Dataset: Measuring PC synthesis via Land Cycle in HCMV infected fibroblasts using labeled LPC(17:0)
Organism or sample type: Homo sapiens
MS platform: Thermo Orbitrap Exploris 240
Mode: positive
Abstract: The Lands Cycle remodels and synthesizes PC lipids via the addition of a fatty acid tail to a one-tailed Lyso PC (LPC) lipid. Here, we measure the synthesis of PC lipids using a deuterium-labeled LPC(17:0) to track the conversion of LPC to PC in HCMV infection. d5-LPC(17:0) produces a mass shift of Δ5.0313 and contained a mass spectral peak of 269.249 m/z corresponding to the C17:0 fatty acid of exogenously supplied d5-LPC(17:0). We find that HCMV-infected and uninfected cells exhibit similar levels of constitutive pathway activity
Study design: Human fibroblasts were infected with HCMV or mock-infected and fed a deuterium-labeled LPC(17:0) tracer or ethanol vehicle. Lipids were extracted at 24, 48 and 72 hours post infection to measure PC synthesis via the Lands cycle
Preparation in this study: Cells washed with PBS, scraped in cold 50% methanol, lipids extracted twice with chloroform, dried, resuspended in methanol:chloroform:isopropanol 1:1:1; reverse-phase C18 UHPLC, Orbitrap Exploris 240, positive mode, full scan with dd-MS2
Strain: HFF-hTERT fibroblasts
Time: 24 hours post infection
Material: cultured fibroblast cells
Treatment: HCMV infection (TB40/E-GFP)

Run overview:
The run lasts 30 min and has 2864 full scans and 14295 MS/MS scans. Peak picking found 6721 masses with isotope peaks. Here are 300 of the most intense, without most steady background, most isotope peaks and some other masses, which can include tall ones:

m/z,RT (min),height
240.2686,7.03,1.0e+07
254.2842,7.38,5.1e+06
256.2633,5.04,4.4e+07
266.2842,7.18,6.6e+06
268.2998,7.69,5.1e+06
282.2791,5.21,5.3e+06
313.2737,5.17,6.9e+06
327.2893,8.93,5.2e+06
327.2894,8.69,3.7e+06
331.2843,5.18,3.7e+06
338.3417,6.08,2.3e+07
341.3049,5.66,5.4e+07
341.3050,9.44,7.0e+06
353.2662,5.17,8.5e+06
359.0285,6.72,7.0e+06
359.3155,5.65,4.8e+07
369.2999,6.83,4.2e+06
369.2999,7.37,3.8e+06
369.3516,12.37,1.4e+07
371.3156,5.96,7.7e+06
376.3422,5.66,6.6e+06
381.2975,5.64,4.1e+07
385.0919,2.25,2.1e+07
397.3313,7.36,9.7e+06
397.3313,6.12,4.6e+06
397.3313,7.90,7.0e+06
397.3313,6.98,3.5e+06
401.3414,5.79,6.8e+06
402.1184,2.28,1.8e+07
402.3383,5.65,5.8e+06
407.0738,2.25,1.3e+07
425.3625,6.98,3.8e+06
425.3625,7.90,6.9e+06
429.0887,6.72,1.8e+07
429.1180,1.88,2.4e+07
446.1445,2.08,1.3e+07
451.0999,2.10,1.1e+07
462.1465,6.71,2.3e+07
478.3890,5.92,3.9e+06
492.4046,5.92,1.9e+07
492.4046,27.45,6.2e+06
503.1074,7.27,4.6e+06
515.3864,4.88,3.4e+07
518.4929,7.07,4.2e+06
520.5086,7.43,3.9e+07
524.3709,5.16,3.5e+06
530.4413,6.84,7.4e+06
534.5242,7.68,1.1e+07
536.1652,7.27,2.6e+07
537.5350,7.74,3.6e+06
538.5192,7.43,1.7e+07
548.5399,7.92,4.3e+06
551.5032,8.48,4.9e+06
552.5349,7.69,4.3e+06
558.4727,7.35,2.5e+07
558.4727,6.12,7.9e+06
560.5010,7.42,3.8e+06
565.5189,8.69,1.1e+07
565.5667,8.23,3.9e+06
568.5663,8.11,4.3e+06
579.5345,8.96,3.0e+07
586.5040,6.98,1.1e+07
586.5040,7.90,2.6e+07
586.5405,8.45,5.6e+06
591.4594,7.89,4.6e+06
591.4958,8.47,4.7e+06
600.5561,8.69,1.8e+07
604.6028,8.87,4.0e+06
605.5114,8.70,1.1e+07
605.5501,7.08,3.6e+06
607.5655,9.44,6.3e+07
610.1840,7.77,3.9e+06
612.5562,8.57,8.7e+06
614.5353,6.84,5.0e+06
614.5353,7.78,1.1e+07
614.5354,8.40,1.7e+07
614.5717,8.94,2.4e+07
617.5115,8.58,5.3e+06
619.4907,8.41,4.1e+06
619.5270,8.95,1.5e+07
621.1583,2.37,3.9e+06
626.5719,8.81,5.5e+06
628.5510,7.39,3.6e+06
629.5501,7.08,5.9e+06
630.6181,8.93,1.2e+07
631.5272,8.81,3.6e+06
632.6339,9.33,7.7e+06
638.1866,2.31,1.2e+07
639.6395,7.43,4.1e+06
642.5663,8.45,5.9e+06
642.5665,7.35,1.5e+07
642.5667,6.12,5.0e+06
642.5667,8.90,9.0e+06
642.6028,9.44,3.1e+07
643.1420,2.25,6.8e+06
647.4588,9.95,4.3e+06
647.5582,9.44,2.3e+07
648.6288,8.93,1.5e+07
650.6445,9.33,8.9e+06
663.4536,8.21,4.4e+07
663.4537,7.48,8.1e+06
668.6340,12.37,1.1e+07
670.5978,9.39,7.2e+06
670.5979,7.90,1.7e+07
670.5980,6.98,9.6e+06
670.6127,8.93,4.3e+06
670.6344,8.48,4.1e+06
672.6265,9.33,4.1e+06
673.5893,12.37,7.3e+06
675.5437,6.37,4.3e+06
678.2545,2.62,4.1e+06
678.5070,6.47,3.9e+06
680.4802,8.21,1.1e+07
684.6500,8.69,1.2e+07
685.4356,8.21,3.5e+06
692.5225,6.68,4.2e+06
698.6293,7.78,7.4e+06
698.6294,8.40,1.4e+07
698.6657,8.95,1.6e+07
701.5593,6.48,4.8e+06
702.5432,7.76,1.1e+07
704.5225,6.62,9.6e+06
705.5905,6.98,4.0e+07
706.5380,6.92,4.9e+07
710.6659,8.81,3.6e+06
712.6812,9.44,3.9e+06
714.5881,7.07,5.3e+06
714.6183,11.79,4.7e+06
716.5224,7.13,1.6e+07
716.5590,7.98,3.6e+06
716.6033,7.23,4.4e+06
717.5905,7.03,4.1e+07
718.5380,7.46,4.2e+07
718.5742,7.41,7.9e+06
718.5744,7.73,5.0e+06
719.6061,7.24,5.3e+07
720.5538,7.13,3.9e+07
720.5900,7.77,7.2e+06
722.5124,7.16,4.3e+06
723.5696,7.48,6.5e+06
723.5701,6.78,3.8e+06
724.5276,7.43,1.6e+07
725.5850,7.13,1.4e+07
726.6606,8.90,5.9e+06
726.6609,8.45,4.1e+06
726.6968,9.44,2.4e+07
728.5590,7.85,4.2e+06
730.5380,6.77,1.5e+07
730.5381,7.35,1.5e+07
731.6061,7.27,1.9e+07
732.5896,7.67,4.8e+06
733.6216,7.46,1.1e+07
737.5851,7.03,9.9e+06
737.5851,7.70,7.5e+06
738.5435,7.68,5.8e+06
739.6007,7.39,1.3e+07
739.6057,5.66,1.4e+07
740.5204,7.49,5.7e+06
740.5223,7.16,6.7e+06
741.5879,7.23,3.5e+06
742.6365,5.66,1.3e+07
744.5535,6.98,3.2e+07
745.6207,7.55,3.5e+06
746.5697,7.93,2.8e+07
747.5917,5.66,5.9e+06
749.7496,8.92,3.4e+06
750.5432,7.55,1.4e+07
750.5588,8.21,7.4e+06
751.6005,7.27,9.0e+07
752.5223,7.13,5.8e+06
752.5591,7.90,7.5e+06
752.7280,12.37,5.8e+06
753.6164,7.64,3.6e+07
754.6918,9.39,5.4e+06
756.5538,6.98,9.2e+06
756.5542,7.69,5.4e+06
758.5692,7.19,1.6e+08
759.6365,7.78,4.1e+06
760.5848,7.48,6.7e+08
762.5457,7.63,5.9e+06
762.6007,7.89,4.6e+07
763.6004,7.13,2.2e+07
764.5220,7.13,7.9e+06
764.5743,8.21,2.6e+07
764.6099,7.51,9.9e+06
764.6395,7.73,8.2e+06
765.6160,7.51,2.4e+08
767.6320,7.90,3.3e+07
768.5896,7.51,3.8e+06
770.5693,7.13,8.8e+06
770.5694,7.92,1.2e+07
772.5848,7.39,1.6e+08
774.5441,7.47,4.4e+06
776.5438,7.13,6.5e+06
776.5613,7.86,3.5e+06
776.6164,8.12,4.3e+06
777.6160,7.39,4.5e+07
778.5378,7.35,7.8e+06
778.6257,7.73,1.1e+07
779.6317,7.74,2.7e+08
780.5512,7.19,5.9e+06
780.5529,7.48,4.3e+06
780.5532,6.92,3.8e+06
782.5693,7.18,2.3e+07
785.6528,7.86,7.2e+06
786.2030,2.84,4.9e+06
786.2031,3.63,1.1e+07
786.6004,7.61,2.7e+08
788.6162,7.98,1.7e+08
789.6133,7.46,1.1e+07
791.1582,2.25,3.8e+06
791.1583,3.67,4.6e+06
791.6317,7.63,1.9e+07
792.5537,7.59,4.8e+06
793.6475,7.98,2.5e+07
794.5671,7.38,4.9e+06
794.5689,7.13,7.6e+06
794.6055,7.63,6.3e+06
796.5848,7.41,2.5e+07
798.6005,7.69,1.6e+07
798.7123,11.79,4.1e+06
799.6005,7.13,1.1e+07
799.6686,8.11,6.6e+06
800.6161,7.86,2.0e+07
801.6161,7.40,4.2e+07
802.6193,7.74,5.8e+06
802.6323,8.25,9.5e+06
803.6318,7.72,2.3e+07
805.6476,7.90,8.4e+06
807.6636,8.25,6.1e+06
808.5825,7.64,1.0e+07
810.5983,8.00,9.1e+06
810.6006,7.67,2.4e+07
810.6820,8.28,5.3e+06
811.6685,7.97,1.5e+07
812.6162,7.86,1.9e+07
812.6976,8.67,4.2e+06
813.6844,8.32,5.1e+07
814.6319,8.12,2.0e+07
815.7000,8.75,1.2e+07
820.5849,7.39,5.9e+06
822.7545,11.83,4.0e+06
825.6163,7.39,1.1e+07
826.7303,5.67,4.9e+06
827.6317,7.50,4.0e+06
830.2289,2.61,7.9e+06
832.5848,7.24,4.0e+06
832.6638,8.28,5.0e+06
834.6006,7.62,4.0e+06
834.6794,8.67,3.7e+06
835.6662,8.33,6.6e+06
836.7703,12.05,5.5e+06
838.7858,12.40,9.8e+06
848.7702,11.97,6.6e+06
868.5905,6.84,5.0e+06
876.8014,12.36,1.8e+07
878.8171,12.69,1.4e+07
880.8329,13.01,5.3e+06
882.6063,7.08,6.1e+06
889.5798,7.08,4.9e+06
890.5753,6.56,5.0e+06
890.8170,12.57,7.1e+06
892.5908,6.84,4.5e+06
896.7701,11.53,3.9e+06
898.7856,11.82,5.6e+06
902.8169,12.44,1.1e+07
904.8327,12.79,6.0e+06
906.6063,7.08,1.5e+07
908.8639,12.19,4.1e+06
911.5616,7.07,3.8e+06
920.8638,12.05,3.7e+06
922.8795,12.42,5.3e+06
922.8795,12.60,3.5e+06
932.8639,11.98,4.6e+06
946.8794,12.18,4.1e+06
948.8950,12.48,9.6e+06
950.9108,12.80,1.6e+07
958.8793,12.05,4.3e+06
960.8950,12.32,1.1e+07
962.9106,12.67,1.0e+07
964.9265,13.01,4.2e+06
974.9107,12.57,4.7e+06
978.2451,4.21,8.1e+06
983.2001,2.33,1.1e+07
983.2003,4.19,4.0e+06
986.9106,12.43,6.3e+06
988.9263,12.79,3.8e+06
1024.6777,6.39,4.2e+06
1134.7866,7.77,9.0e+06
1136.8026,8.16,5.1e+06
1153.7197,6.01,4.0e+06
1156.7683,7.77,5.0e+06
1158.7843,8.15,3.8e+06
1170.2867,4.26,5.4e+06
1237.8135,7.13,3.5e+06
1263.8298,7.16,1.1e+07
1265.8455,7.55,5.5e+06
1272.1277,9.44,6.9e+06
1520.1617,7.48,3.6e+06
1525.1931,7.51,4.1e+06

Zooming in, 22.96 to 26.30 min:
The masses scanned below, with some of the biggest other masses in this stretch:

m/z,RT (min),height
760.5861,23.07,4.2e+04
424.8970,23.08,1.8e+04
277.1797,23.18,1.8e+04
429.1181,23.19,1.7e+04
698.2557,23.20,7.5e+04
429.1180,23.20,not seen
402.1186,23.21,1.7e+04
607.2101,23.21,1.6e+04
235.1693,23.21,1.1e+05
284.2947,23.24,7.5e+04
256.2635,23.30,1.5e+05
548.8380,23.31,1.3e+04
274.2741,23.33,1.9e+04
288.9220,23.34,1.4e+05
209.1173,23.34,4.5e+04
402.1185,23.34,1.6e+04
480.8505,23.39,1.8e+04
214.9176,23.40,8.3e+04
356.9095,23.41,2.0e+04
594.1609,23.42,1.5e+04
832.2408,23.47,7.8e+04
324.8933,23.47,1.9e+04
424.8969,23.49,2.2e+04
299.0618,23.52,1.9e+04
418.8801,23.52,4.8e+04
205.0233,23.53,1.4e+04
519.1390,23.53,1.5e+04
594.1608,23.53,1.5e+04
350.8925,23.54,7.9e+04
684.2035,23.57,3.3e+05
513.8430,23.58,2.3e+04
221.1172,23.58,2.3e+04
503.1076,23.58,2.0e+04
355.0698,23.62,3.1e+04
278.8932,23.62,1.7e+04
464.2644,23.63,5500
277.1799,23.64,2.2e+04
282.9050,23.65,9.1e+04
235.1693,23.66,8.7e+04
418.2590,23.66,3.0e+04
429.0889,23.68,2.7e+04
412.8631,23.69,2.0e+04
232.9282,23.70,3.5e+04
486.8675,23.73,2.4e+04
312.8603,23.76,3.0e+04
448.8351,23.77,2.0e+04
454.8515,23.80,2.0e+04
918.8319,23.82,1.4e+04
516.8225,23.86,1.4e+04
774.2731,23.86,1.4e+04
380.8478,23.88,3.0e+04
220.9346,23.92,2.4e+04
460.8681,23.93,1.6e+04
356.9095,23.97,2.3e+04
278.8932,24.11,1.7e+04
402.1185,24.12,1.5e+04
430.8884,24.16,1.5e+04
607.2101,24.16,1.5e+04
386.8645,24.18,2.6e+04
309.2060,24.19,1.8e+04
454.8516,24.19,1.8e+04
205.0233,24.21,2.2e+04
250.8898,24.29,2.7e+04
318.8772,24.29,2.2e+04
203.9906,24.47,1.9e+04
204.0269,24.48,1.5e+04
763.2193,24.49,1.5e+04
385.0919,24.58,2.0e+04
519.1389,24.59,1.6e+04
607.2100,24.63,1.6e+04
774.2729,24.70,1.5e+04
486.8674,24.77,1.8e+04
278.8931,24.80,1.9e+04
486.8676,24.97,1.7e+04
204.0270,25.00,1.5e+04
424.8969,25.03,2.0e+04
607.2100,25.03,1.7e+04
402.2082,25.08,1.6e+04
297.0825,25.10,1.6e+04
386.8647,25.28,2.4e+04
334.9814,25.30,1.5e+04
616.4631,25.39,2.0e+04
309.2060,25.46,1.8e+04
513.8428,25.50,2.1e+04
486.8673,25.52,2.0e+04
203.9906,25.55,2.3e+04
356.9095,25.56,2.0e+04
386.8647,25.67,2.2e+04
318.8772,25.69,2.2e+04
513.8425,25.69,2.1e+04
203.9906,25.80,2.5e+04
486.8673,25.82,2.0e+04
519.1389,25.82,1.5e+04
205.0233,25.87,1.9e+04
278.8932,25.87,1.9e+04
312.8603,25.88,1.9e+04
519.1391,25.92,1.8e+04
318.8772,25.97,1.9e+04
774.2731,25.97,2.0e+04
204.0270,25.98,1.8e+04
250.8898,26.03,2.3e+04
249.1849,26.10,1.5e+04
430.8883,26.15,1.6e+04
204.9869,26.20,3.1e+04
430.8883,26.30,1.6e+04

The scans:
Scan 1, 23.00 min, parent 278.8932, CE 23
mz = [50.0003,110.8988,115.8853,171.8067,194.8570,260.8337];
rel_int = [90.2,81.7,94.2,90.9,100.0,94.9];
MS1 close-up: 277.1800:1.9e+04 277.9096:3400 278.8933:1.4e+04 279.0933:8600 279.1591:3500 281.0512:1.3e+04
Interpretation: Likely inorganic or metal-containing ion. (p = 0.65)

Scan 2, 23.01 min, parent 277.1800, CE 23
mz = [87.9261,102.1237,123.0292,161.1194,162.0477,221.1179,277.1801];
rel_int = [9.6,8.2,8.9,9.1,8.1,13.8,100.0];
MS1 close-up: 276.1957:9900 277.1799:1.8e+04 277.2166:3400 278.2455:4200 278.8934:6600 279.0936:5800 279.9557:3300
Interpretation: Best ion formula, uncertain: C17H25O3+. This scan alone may not settle the call.

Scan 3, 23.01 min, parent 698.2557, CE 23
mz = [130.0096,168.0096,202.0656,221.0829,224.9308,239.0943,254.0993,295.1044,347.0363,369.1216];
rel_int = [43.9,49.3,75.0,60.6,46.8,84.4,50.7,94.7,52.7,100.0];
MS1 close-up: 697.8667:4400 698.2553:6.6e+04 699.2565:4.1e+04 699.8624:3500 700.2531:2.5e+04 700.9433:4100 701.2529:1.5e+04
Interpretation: Likely siloxane background ion. This scan alone may not settle the call. (p = 0.93)

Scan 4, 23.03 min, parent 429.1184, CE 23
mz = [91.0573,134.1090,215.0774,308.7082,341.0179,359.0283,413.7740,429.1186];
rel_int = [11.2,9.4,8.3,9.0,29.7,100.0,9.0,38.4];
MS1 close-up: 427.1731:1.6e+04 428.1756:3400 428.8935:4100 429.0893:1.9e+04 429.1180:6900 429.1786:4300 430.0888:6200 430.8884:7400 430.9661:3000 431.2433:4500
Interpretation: Likely siloxane background ion. (p = 0.95) The spectrum may be mixed.

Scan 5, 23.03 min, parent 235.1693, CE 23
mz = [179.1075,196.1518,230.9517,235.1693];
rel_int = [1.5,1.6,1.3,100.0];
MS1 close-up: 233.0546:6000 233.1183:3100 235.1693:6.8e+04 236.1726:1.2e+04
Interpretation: Composition C15H23O2+; not identified further. This scan alone may not settle the call.

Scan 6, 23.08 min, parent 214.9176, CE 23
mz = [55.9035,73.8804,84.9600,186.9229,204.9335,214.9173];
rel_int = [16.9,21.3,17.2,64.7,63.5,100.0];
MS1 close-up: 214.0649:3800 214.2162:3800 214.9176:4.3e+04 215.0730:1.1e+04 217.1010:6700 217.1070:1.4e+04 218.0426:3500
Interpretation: Likely inorganic or metal-containing ion. (p = 0.65)

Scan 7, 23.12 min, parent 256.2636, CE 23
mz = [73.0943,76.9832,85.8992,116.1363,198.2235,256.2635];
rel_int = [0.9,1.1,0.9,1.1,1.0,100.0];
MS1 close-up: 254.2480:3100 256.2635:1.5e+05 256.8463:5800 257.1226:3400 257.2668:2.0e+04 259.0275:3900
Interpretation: Composition C16H34NO+; not identified further. This scan alone may not settle the call.

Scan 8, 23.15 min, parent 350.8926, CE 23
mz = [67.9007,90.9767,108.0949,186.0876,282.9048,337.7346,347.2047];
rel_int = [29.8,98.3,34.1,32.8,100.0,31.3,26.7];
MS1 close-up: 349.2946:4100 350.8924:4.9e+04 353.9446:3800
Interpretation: Likely inorganic or metal-containing ion. (p = 0.65)

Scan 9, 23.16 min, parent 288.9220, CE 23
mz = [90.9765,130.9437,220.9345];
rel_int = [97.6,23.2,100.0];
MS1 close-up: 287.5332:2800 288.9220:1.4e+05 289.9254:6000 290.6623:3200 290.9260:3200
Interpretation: Likely inorganic or metal-containing ion. This scan alone may not settle the call. (p = 0.78)

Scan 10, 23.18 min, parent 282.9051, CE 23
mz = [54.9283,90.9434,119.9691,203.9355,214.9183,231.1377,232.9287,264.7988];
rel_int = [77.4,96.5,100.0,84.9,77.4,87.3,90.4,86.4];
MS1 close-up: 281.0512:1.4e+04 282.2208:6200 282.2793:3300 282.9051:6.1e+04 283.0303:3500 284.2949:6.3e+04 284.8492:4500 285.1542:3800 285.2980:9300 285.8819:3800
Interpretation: Likely inorganic or metal-containing ion. (p = 0.65)

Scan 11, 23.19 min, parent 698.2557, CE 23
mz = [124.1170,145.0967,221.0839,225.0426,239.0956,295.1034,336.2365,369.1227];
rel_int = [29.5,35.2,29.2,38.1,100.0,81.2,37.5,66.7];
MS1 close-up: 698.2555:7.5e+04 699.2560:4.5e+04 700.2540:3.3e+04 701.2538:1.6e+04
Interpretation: Likely siloxane background ion. This scan alone may not settle the call. (p = 0.93)

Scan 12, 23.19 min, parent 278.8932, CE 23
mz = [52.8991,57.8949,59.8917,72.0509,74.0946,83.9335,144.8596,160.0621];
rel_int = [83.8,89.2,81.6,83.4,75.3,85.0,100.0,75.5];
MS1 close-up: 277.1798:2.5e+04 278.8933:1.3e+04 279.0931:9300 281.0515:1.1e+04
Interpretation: Likely inorganic or metal-containing ion. (p = 0.65)

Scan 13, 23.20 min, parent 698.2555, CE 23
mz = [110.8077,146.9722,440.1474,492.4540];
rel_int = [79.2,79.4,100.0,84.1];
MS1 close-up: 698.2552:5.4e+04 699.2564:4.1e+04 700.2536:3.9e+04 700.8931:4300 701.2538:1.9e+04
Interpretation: Likely siloxane background ion. This scan alone may not settle the call. (p = 0.93)

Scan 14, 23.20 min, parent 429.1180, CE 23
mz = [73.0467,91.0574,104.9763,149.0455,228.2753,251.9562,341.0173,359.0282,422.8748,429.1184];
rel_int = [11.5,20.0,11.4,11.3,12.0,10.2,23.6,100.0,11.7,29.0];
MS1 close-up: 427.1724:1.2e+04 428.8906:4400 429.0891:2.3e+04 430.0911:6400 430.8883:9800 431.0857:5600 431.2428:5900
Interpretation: Likely siloxane background ion. (p = 0.95)

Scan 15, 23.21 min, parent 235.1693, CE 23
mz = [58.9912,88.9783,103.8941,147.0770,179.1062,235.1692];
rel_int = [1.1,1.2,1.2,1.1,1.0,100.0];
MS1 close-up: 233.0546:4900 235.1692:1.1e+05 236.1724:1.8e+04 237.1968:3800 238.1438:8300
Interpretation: Best ion formula, uncertain: C15H23O2+.

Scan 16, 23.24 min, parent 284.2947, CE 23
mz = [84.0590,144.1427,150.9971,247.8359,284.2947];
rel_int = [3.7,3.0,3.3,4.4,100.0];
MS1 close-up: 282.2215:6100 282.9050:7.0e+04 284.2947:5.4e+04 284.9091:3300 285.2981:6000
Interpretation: Best ion formula, uncertain: C18H38NO+.

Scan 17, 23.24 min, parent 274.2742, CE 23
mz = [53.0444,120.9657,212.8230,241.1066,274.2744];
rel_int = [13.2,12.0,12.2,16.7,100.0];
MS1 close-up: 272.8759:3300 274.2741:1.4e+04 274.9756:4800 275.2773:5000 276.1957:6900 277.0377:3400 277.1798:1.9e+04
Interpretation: Best ion formula, uncertain: C16H36NO2+.

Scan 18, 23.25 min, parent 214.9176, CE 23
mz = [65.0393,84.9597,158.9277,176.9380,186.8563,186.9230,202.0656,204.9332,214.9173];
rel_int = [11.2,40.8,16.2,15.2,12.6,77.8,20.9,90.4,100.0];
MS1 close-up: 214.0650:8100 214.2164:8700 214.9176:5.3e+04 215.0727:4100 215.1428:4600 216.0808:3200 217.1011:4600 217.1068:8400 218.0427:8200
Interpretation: Likely inorganic or metal-containing ion. (p = 0.80)

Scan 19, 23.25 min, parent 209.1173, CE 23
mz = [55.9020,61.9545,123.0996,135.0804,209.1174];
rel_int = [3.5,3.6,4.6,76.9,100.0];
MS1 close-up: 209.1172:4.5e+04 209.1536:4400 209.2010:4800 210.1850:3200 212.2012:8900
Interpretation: Likely formula C12H16O3 ([M+H]+, ion C12H17O3+). (p = 0.78).
Assigned peaks:
- m/z 135.0804 C9H11O+
- m/z 209.1174 C12H17O3+ (precursor)

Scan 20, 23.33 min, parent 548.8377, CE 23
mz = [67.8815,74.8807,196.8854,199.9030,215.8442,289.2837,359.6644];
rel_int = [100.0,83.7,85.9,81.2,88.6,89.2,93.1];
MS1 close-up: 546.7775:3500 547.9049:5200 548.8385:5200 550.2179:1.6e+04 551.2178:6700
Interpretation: Likely inorganic or metal-containing ion. (p = 0.65)

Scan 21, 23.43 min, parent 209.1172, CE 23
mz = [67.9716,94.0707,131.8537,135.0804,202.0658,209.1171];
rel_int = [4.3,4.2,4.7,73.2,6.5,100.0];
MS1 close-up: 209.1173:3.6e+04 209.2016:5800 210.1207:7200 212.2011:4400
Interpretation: Composition C12H17O3+; not identified further. (p = 0.99).
Assigned peaks:
- m/z 135.0804 C9H11O+
- m/z 209.1171 C12H17O3+ (precursor)

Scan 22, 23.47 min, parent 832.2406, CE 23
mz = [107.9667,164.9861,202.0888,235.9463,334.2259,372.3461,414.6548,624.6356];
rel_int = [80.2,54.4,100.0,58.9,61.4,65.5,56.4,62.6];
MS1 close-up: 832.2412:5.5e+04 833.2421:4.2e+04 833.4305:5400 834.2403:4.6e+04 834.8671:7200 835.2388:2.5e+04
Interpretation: Likely siloxane background ion. This scan alone may not settle the call. (p = 0.93)

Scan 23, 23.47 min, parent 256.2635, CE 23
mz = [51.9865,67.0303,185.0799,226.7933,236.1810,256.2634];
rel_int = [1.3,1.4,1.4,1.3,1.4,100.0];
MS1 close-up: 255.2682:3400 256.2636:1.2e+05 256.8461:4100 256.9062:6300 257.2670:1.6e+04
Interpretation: Best ion formula, uncertain: C16H34NO+.

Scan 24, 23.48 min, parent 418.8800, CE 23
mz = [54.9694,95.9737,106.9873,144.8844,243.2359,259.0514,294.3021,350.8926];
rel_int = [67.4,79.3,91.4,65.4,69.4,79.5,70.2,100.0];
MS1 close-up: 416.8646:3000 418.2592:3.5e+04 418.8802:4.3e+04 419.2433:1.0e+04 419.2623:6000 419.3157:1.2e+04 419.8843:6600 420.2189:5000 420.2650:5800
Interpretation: Likely inorganic or metal-containing ion. (p = 0.65) The spectrum may be mixed.

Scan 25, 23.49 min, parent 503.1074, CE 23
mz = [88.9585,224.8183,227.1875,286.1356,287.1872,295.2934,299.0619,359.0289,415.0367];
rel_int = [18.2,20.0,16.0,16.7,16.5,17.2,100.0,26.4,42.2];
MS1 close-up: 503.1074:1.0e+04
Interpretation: Likely siloxane background ion. This scan alone may not settle the call. (p = 0.93)

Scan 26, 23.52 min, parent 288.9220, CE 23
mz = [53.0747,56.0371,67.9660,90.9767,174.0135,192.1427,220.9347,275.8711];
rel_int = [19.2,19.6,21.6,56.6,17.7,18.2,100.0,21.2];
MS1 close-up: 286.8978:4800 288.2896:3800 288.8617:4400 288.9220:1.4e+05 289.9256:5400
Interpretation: Likely inorganic or metal-containing ion. (p = 0.65)

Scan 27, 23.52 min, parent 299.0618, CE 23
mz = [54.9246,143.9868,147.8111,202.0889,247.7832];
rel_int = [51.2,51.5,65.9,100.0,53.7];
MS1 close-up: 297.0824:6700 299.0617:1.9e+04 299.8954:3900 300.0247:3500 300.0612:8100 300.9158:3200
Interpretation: Likely inorganic or metal-containing ion. (p = 0.65)

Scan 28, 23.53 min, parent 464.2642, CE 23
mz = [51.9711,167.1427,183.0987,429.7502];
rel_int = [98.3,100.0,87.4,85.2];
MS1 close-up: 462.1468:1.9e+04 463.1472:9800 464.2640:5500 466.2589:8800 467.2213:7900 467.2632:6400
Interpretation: Best ion formula, uncertain: C25H38NO7+. Much of the strong signal is not assigned to this ion.

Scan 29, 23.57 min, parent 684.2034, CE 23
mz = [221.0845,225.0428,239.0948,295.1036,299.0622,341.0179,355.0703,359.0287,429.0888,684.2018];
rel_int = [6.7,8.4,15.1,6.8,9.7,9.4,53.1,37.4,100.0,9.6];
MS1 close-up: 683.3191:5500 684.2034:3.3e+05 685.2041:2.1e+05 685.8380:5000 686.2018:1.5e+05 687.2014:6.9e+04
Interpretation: Likely siloxane background ion. (p = 0.95)

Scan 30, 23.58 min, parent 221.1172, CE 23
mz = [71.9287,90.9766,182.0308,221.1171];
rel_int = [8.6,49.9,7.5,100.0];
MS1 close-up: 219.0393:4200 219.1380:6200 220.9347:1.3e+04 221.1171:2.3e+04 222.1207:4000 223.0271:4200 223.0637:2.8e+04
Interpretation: Best ion formula, uncertain: C13H17O3+.

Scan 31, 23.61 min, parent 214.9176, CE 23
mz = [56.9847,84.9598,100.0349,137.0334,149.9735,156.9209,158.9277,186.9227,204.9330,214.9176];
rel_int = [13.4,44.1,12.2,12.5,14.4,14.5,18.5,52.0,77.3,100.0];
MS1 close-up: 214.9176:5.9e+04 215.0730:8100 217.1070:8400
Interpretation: Likely inorganic or metal-containing ion. (p = 0.80)

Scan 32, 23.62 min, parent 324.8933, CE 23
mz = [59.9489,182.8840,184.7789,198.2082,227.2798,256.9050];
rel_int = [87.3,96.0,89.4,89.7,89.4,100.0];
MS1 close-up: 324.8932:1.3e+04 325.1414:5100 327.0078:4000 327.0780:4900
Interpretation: Likely inorganic or metal-containing ion. (p = 0.65)

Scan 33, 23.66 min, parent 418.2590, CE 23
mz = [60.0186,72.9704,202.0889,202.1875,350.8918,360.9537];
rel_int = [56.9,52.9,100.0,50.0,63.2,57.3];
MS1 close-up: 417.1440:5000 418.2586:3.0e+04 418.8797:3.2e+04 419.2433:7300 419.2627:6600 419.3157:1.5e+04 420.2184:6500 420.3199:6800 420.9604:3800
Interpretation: Best ion formula, uncertain: C24H36NO5+. This scan alone may not settle the call. Much of the strong signal is not assigned to this ion. The spectrum may be mixed.

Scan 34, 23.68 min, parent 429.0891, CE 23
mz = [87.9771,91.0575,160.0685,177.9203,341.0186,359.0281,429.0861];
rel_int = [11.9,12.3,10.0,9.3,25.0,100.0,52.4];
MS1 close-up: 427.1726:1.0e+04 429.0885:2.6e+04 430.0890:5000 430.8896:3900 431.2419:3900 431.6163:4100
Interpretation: Likely siloxane background ion. (p = 0.95)

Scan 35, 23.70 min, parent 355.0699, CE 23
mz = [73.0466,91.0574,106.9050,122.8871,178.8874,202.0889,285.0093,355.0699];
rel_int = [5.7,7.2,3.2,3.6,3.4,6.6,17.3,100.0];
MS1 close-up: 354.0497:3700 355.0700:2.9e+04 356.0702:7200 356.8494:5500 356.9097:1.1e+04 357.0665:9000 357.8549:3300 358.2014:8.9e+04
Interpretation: Likely siloxane background ion. (p = 0.95)

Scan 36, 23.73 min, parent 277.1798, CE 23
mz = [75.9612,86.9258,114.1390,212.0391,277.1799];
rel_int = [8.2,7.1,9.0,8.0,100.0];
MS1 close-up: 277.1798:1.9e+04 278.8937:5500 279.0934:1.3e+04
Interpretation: Best ion formula, uncertain: C17H25O3+. This scan alone may not settle the call.

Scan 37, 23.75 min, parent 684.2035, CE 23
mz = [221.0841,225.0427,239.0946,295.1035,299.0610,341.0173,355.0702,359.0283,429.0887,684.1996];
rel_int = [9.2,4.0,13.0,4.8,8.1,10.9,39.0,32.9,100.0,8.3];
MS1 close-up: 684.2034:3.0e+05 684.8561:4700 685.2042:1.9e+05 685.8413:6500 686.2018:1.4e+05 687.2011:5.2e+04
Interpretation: Likely siloxane background ion. (p = 0.95)

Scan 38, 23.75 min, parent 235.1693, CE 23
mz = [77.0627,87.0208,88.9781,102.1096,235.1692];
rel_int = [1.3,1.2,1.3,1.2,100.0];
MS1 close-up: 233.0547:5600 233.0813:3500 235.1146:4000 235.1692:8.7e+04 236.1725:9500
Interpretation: Best ion formula, uncertain: C15H23O2+. This scan alone may not settle the call.

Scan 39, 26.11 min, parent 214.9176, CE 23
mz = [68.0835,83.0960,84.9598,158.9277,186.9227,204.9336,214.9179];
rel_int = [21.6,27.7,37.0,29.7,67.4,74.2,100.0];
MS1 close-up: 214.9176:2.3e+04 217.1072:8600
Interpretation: Likely inorganic or metal-containing ion. (p = 0.80)

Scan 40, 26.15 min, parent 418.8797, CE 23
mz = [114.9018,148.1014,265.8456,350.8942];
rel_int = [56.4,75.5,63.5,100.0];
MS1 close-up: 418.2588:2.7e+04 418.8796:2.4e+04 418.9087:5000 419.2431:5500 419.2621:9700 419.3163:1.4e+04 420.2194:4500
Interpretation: Likely inorganic or metal-containing ion. (p = 0.65) The spectrum may be mixed.

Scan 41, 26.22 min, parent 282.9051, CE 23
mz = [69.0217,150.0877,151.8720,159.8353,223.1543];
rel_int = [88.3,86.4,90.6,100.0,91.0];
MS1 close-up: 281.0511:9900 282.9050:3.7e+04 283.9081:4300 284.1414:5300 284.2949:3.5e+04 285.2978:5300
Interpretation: Best ion formula, uncertain: C8H5KO3PS2+. This scan alone may not settle the call. Much of the strong signal is not assigned to this ion.

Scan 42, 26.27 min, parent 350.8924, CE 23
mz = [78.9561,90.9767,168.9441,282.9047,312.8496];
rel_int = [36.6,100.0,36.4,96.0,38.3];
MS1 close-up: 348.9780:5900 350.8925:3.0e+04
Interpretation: Likely inorganic or metal-containing ion. (p = 0.65)

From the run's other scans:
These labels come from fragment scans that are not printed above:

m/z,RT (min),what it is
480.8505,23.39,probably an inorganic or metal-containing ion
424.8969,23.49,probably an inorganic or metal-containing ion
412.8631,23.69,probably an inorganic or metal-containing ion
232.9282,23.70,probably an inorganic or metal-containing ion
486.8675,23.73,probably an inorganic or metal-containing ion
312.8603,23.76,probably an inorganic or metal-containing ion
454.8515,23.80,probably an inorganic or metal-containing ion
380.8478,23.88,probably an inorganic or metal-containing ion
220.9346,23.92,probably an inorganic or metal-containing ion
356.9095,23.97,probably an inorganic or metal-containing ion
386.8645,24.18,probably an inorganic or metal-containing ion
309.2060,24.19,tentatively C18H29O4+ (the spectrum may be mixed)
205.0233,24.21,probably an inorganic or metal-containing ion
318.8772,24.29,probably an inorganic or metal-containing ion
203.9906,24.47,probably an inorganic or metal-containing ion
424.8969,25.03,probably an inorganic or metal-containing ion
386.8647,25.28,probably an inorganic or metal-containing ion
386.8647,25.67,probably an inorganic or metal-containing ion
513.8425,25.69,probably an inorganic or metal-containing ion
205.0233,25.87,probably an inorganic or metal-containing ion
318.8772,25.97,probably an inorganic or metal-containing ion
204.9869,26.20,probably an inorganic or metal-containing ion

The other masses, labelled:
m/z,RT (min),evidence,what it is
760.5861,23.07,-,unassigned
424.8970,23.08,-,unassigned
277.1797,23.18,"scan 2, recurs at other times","tentatively C17H25O3+ (perhaps background, or a peak's tail)"
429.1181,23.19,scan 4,probably a siloxane background ion
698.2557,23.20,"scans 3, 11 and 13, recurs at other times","probably a siloxane background ion (perhaps background, or a peak's tail)"
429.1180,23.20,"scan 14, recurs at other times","probably a siloxane background ion (not in the survey scan, so doubtful) (perhaps background, or a peak's tail)"
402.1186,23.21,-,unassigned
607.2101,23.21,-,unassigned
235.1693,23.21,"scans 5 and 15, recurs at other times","probably C15H23O2+ (perhaps background, or a peak's tail)"
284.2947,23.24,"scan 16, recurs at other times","tentatively C18H38NO+ (perhaps background, or a peak's tail)"
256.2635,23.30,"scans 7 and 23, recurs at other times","probably C16H34NO+ (perhaps background, or a peak's tail)"
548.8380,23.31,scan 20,probably an inorganic or metal-containing ion
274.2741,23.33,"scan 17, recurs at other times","tentatively C16H36NO2+ (perhaps background, or a peak's tail)"
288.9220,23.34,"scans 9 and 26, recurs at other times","probably an inorganic or metal-containing ion (perhaps background, or a peak's tail)"
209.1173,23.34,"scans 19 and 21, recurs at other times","probably C12H16O3 [M+H]+ (perhaps background, or a peak's tail)"
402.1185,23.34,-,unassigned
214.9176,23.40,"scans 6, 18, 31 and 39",probably an inorganic or metal-containing ion
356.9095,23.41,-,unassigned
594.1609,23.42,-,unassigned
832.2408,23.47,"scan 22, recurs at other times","probably a siloxane background ion (perhaps background, or a peak's tail)"
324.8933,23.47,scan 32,probably an inorganic or metal-containing ion
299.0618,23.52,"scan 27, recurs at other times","probably an inorganic or metal-containing ion (perhaps background, or a peak's tail)"
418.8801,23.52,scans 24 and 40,probably an inorganic or metal-containing ion
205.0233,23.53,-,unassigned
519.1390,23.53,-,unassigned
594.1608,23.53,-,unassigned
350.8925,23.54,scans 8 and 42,probably an inorganic or metal-containing ion
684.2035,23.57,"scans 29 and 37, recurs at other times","probably a siloxane background ion (perhaps background, or a peak's tail)"
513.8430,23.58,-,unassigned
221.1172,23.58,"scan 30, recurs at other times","tentatively C13H17O3+ (perhaps background, or a peak's tail)"
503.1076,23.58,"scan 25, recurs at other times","probably a siloxane background ion (perhaps background, or a peak's tail)"
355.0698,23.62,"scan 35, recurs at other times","probably a siloxane background ion (perhaps background, or a peak's tail)"
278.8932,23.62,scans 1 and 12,probably an inorganic or metal-containing ion
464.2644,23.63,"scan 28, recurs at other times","tentatively C25H38NO7+ (the spectrum may be mixed) (perhaps background, or a peak's tail)"
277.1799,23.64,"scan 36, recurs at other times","tentatively C17H25O3+ (perhaps background, or a peak's tail)"
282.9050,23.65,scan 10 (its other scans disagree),probably an inorganic or metal-containing ion
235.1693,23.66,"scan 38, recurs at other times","tentatively C15H23O2+ (perhaps background, or a peak's tail)"
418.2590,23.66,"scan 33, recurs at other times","tentatively C24H36NO5+ (the spectrum may be mixed) (perhaps background, or a peak's tail)"
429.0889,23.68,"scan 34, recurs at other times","probably a siloxane background ion (perhaps background, or a peak's tail)"
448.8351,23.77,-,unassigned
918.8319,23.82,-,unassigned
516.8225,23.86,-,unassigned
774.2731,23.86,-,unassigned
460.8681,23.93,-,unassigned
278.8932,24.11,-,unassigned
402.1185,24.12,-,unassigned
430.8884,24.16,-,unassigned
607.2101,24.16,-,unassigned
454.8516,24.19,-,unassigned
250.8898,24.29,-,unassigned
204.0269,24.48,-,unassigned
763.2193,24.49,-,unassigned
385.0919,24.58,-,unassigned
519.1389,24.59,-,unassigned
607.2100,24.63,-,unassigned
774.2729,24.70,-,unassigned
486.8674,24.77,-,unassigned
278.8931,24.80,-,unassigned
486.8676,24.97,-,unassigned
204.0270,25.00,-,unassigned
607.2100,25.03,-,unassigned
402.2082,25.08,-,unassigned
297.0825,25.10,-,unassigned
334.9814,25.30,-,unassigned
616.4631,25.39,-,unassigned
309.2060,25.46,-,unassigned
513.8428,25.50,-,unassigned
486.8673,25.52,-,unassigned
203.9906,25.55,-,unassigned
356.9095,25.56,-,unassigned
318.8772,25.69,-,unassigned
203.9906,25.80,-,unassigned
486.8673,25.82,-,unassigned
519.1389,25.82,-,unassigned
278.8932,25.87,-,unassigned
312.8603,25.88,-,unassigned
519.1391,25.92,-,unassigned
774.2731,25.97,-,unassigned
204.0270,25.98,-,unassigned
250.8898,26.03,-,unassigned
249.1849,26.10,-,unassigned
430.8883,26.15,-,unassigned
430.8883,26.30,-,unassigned